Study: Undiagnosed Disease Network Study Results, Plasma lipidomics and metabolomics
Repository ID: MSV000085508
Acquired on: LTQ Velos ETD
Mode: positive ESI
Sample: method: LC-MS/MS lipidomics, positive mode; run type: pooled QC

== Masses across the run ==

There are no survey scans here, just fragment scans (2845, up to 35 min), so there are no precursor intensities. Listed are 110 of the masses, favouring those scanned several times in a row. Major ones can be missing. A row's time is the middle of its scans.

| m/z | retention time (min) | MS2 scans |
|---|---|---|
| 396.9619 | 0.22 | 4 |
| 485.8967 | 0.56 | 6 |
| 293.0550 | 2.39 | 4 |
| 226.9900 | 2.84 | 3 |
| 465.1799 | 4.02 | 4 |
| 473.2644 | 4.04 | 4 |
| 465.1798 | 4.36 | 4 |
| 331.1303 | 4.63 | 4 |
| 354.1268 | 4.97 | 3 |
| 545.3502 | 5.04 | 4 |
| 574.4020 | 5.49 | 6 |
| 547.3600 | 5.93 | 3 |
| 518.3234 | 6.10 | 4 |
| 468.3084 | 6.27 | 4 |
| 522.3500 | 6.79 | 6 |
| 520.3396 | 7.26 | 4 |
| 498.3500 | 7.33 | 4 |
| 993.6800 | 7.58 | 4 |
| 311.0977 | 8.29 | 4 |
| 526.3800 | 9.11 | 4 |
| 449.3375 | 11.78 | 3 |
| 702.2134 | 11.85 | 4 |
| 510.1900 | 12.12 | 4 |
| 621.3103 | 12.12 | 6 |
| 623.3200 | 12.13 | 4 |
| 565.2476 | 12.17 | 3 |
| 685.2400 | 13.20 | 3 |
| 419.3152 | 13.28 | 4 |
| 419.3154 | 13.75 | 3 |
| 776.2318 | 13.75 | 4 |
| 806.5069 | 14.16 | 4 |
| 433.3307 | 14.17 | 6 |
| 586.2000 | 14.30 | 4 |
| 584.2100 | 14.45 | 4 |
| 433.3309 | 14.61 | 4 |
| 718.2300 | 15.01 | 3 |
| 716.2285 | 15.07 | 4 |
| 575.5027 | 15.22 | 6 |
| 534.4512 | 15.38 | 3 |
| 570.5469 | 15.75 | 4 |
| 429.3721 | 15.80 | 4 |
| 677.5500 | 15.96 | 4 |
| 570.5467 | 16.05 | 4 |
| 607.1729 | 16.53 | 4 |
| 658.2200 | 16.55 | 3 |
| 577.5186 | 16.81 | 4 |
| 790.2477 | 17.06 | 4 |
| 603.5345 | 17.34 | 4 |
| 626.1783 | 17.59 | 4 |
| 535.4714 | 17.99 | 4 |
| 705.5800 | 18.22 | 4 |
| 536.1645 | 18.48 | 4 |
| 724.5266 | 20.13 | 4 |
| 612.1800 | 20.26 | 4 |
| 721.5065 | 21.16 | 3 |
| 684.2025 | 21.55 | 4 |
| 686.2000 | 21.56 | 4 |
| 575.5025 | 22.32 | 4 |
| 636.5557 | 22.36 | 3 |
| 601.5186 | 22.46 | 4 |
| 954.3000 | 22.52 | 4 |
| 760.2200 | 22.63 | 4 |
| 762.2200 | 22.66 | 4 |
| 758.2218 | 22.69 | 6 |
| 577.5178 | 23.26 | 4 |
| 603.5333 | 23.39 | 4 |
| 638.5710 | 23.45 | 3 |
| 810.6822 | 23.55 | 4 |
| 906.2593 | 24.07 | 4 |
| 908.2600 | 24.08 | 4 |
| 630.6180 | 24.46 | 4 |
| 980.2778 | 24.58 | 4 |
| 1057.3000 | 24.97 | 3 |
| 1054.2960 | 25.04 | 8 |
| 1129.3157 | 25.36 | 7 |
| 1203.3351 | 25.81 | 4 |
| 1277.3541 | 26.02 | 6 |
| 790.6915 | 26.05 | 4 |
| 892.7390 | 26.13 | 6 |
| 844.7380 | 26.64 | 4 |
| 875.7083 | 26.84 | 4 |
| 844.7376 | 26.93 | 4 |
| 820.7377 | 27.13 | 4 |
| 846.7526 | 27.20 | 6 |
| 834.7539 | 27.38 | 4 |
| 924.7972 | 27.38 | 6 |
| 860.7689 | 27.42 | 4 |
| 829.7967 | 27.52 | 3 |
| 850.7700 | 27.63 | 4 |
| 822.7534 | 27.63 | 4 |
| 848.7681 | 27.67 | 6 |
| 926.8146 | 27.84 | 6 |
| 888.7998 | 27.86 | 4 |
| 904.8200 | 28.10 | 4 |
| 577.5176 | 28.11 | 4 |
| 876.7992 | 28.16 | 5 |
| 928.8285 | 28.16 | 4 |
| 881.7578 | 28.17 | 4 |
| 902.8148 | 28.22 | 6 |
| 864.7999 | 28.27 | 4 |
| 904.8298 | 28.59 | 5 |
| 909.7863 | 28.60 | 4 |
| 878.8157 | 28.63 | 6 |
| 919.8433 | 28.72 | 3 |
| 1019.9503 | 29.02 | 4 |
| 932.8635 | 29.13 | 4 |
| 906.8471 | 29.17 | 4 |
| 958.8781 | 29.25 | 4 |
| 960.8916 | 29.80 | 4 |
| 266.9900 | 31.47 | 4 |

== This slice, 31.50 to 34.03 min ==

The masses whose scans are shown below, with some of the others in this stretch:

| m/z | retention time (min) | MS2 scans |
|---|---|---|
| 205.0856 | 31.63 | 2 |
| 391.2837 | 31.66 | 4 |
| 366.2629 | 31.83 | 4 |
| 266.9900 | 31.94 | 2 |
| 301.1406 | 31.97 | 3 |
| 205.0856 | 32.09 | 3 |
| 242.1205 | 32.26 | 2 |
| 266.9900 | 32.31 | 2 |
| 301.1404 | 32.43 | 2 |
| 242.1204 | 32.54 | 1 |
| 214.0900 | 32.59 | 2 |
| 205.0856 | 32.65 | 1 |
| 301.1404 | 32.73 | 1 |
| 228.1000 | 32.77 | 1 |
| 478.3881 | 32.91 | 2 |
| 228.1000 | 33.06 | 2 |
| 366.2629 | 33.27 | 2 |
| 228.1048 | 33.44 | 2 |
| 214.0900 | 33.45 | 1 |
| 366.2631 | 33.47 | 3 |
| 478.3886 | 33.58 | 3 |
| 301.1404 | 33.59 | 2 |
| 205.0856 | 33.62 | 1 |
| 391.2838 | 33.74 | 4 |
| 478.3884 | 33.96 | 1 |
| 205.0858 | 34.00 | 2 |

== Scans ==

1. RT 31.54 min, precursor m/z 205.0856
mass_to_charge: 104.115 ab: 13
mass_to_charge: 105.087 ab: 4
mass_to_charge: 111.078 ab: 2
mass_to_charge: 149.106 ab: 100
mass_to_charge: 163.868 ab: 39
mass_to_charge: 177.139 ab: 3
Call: Best ion formula, uncertain: C12H13O3+. This scan alone may not settle the call. Some main peaks are unassigned, so the spectrum may be mixed.

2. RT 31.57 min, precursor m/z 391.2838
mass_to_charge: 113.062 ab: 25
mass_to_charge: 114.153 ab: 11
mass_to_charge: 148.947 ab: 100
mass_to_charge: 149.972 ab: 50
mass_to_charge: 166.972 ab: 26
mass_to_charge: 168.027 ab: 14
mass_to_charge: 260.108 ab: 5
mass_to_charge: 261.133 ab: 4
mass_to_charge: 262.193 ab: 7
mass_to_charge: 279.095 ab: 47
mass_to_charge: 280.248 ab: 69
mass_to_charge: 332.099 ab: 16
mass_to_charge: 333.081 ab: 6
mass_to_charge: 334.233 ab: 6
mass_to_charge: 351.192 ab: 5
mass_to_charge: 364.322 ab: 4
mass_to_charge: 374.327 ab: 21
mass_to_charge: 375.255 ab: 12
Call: Best ion formula, uncertain: C24H39O4+. Some main peaks are unassigned, so the spectrum may be mixed.

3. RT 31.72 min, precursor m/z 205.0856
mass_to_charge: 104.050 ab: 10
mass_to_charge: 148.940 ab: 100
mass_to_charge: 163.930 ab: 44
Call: Best ion formula, uncertain: C12H13O3+. This scan alone may not settle the call. Some main peaks are unassigned, so the spectrum may be mixed.

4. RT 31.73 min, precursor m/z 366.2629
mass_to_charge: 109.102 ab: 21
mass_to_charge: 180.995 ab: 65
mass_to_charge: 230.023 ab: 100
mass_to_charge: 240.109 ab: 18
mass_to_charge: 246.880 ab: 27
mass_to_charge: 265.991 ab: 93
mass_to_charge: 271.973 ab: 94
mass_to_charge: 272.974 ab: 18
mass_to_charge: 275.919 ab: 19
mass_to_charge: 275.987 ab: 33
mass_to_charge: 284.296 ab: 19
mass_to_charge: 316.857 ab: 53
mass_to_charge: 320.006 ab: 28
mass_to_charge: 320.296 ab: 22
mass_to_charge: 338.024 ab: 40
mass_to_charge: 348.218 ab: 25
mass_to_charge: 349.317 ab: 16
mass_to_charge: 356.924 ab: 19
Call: Best ion formula, uncertain: C21H36NO4+. This scan alone may not settle the call.

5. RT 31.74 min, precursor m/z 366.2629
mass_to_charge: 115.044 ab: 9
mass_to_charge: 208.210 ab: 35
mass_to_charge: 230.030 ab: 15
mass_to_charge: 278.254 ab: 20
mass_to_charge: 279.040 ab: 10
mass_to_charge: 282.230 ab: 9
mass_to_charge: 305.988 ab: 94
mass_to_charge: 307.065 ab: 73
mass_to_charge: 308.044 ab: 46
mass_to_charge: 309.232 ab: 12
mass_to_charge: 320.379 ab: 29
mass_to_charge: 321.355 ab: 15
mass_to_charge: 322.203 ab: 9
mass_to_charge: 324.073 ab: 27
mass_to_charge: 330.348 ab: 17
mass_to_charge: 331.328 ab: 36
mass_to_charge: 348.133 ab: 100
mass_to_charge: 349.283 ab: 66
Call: Best ion formula, uncertain: C21H36NO4+. This scan alone may not settle the call. Some main peaks are unassigned, so the spectrum may be mixed.

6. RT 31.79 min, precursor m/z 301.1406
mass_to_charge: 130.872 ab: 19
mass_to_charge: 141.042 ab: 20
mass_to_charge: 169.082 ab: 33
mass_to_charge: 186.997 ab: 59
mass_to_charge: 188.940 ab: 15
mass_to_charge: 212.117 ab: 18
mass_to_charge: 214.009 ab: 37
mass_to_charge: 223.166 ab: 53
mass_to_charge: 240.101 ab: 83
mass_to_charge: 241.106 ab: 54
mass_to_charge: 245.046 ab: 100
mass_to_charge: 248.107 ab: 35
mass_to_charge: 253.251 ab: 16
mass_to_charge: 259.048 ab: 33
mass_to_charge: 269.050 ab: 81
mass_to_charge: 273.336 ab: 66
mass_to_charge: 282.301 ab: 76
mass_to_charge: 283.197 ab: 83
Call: Best ion formula, uncertain: C16H22NaO4+. This scan alone may not settle the call. Some main peaks are unassigned, so the spectrum may be mixed.

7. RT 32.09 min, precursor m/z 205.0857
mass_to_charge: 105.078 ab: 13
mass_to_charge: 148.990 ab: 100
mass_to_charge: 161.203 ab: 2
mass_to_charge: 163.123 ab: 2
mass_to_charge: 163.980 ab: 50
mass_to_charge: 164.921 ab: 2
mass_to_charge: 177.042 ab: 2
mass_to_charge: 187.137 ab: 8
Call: Best ion formula, uncertain: C12H13O3+. This scan alone may not settle the call. Some main peaks are unassigned, so the spectrum may be mixed.

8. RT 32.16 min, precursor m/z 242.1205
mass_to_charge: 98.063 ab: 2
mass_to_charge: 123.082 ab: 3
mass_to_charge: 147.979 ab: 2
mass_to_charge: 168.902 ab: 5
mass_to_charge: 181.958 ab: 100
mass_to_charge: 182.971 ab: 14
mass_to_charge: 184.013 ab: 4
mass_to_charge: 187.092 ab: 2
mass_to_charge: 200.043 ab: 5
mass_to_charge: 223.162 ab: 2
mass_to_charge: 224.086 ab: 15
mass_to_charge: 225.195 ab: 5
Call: Best ion formula, uncertain: C12H20NO2S+. This scan alone may not settle the call. Some main peaks are unassigned, so the spectrum may be mixed.

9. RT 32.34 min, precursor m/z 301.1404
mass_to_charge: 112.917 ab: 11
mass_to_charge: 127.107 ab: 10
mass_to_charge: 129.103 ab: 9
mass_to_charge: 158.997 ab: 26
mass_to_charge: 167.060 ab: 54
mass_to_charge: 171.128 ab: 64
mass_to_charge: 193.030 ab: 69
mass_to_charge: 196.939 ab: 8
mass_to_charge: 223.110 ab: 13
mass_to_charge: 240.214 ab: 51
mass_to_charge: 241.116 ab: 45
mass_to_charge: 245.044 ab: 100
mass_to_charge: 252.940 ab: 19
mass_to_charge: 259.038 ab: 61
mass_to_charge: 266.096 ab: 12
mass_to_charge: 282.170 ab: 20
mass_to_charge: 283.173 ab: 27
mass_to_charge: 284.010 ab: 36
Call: Best ion formula, uncertain: C16H22NaO4+. This scan alone may not settle the call. Some main peaks are unassigned, so the spectrum may be mixed.

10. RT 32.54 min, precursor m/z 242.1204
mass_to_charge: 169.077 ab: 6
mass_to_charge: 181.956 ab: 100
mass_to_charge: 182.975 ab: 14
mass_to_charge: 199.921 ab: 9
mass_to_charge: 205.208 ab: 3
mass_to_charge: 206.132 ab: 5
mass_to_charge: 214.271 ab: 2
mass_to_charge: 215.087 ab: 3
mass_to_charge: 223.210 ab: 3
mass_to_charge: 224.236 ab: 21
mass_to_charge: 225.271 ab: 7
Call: Best ion formula, uncertain: C12H20NO2S+. This scan alone may not settle the call. Some main peaks are unassigned, so the spectrum may be mixed.

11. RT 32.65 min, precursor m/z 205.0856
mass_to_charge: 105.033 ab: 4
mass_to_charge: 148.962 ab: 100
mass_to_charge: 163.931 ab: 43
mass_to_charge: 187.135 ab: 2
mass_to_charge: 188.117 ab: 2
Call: The ion is C12H13O3+. This scan alone may not settle the call. Some main peaks are unassigned, so the spectrum may be mixed.

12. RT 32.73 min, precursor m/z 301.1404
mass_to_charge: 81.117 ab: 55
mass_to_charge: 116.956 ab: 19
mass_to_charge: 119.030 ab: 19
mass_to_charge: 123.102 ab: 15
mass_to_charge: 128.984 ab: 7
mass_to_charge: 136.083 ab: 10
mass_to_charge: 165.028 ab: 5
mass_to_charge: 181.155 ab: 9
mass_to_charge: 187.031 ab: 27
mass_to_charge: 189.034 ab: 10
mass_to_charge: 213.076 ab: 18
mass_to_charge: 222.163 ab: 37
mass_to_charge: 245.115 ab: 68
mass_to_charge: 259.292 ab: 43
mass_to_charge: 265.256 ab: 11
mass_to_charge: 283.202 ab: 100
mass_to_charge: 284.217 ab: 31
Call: Best ion formula, uncertain: C16H22NaO4+. This scan alone may not settle the call. Some main peaks are unassigned, so the spectrum may be mixed.

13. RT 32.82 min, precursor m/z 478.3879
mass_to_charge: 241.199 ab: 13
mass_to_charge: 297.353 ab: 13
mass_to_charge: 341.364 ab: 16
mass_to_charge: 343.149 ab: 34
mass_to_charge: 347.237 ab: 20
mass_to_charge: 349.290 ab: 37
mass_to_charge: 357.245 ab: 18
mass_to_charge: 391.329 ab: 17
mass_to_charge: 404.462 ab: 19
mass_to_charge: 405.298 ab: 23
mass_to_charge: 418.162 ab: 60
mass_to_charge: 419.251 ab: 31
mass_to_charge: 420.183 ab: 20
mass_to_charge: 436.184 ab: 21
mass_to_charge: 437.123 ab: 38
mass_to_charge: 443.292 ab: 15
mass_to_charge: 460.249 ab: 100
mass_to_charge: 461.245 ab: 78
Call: Best ion formula, uncertain: C29H52NO4+. This scan alone may not settle the call. Some main peaks are unassigned, so the spectrum may be mixed.

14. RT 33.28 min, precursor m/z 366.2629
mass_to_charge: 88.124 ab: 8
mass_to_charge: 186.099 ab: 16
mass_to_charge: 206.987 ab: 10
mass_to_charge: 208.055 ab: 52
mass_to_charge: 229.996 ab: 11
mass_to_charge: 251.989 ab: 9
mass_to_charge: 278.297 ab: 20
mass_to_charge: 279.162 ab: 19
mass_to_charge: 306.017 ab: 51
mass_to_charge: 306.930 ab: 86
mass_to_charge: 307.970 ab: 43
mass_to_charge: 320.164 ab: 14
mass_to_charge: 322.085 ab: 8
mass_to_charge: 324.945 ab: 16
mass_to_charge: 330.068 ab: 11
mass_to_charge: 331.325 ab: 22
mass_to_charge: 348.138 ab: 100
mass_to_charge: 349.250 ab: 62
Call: Best ion formula, uncertain: C21H36NO4+. This scan alone may not settle the call. Some main peaks are unassigned, so the spectrum may be mixed.

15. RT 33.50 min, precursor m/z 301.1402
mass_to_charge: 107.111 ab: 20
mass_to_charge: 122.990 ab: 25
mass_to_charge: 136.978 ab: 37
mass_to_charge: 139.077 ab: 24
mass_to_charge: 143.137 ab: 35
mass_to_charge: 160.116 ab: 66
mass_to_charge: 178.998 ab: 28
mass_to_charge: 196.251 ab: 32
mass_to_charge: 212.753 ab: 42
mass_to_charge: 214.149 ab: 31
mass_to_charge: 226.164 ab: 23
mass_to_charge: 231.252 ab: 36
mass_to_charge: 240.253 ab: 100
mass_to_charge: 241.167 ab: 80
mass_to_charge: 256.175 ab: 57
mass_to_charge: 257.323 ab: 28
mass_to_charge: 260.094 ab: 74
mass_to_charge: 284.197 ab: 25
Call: Best ion formula, uncertain: C16H22NaO4+. This scan alone may not settle the call. Some main peaks are unassigned, so the spectrum may be mixed.

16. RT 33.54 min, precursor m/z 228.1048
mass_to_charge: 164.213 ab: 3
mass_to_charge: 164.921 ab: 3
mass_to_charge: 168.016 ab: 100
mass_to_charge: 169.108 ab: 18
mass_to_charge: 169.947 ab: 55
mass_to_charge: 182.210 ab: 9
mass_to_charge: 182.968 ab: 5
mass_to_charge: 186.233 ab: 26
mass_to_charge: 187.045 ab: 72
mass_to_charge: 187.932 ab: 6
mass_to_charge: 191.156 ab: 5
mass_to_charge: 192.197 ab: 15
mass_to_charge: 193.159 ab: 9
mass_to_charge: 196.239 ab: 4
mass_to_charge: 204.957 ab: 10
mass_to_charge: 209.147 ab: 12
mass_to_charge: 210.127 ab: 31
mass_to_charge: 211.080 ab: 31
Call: Best ion formula, uncertain: C11H18NO2S+. This scan alone may not settle the call. Some main peaks are unassigned, so the spectrum may be mixed.

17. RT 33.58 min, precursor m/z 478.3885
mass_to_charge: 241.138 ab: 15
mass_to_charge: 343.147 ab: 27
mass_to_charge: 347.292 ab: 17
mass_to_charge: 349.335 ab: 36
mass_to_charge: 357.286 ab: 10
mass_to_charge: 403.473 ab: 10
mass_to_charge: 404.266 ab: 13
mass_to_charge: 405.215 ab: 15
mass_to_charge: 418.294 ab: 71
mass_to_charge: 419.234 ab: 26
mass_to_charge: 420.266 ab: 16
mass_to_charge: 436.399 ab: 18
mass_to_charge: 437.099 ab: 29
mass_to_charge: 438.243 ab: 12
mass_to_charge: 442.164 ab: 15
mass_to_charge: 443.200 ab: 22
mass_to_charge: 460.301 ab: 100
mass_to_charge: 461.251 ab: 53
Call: Best ion formula, uncertain: C29H52NO4+. Some main peaks are unassigned, so the spectrum may be mixed.

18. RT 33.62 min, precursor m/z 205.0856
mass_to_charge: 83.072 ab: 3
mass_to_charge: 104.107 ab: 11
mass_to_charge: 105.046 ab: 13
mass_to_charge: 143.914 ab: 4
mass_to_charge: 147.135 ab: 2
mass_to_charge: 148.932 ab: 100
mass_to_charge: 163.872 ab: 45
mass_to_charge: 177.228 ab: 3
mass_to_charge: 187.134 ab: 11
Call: Best ion formula, uncertain: C12H13O3+. This scan alone may not settle the call. Some main peaks are unassigned, so the spectrum may be mixed.

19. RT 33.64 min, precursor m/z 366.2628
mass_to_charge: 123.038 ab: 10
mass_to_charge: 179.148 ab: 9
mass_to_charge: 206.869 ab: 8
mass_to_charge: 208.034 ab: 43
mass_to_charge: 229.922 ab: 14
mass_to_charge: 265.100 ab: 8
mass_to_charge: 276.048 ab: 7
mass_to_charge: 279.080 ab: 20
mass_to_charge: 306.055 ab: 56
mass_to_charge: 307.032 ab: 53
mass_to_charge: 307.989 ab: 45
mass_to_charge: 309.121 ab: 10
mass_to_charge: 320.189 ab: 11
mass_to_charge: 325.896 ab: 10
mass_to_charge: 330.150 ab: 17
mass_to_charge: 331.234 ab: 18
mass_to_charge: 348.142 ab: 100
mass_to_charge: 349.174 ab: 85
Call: Best ion formula, uncertain: C21H36NO4+. This scan alone may not settle the call. Some main peaks are unassigned, so the spectrum may be mixed.

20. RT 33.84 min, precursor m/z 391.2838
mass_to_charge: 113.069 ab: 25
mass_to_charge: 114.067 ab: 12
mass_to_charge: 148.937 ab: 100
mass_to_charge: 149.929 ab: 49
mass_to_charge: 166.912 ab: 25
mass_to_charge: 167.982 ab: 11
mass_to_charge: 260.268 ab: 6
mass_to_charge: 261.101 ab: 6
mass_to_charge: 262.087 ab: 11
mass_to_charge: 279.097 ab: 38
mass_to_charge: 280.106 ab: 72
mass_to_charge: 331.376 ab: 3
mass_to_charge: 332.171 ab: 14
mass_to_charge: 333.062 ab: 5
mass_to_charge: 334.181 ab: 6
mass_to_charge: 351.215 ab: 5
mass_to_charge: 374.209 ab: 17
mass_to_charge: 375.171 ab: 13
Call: Best ion formula, uncertain: C24H39O4+. This scan alone may not settle the call. Some main peaks are unassigned, so the spectrum may be mixed.

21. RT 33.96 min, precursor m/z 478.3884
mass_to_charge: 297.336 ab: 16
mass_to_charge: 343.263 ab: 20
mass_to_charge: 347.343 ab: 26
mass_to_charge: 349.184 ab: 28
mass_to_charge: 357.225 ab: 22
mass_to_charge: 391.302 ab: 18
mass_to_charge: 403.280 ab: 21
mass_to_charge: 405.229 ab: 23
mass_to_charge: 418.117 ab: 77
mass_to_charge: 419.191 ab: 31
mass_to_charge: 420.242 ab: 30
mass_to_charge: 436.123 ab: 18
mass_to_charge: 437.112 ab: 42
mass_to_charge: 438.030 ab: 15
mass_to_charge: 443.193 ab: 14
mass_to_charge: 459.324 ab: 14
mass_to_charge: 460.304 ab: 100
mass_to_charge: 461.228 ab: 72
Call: Best ion formula, uncertain: C29H52NO4+. Some main peaks are unassigned, so the spectrum may be mixed.

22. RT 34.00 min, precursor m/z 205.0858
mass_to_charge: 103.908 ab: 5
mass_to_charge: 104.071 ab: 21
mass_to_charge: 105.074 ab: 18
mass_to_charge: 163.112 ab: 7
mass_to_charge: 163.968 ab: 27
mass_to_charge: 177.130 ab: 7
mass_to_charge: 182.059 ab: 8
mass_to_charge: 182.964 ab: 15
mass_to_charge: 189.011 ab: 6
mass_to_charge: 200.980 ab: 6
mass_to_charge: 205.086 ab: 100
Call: Not annotated.

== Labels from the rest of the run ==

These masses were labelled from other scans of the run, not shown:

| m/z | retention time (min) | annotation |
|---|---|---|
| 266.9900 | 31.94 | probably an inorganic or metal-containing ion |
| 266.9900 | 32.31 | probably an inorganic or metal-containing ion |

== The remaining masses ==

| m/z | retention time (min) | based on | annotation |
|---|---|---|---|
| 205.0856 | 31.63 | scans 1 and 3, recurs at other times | tentatively C12H13O3+ (the spectrum may be mixed) (perhaps background, or a peak's tail) |
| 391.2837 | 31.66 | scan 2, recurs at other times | tentatively C24H39O4+ (the spectrum may be mixed) (perhaps background, or a peak's tail) |
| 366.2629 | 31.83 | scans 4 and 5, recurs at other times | tentatively C21H36NO4+ (perhaps background, or a peak's tail) |
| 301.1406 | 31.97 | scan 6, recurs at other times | tentatively C16H22NaO4+ (the spectrum may be mixed) (perhaps background, or a peak's tail) |
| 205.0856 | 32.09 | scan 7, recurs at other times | tentatively C12H13O3+ (the spectrum may be mixed) (perhaps background, or a peak's tail) |
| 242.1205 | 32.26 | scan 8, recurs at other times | tentatively C12H20NO2S+ (the spectrum may be mixed) (perhaps background, or a peak's tail) |
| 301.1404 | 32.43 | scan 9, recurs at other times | tentatively C16H22NaO4+ (the spectrum may be mixed) (perhaps background, or a peak's tail) |
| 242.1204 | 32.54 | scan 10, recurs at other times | tentatively C12H20NO2S+ (the spectrum may be mixed) (perhaps background, or a peak's tail) |
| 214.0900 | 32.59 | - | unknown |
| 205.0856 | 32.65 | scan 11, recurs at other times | probably C12H13O3+ (the spectrum may be mixed) (perhaps background, or a peak's tail) |
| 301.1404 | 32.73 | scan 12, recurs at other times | tentatively C16H22NaO4+ (the spectrum may be mixed) (perhaps background, or a peak's tail) |
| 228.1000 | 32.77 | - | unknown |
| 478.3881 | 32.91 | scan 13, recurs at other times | tentatively C29H52NO4+ (the spectrum may be mixed) (perhaps background, or a peak's tail) |
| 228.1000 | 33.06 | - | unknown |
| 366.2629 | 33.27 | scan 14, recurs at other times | tentatively C21H36NO4+ (the spectrum may be mixed) (perhaps background, or a peak's tail) |
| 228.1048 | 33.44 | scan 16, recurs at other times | tentatively C11H18NO2S+ (the spectrum may be mixed) (perhaps background, or a peak's tail) |
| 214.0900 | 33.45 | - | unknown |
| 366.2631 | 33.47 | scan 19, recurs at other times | tentatively C21H36NO4+ (the spectrum may be mixed) (perhaps background, or a peak's tail) |
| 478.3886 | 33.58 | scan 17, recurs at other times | tentatively C29H52NO4+ (the spectrum may be mixed) (perhaps background, or a peak's tail) |
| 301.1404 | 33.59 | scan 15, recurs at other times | tentatively C16H22NaO4+ (the spectrum may be mixed) (perhaps background, or a peak's tail) |
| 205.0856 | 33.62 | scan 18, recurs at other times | tentatively C12H13O3+ (the spectrum may be mixed) (perhaps background, or a peak's tail) |
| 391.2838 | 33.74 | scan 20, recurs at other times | tentatively C24H39O4+ (the spectrum may be mixed) (perhaps background, or a peak's tail) |
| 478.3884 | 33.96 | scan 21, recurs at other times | tentatively C29H52NO4+ (the spectrum may be mixed) (perhaps background, or a peak's tail) |
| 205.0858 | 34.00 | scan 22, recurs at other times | unknown (perhaps background, or a peak's tail) |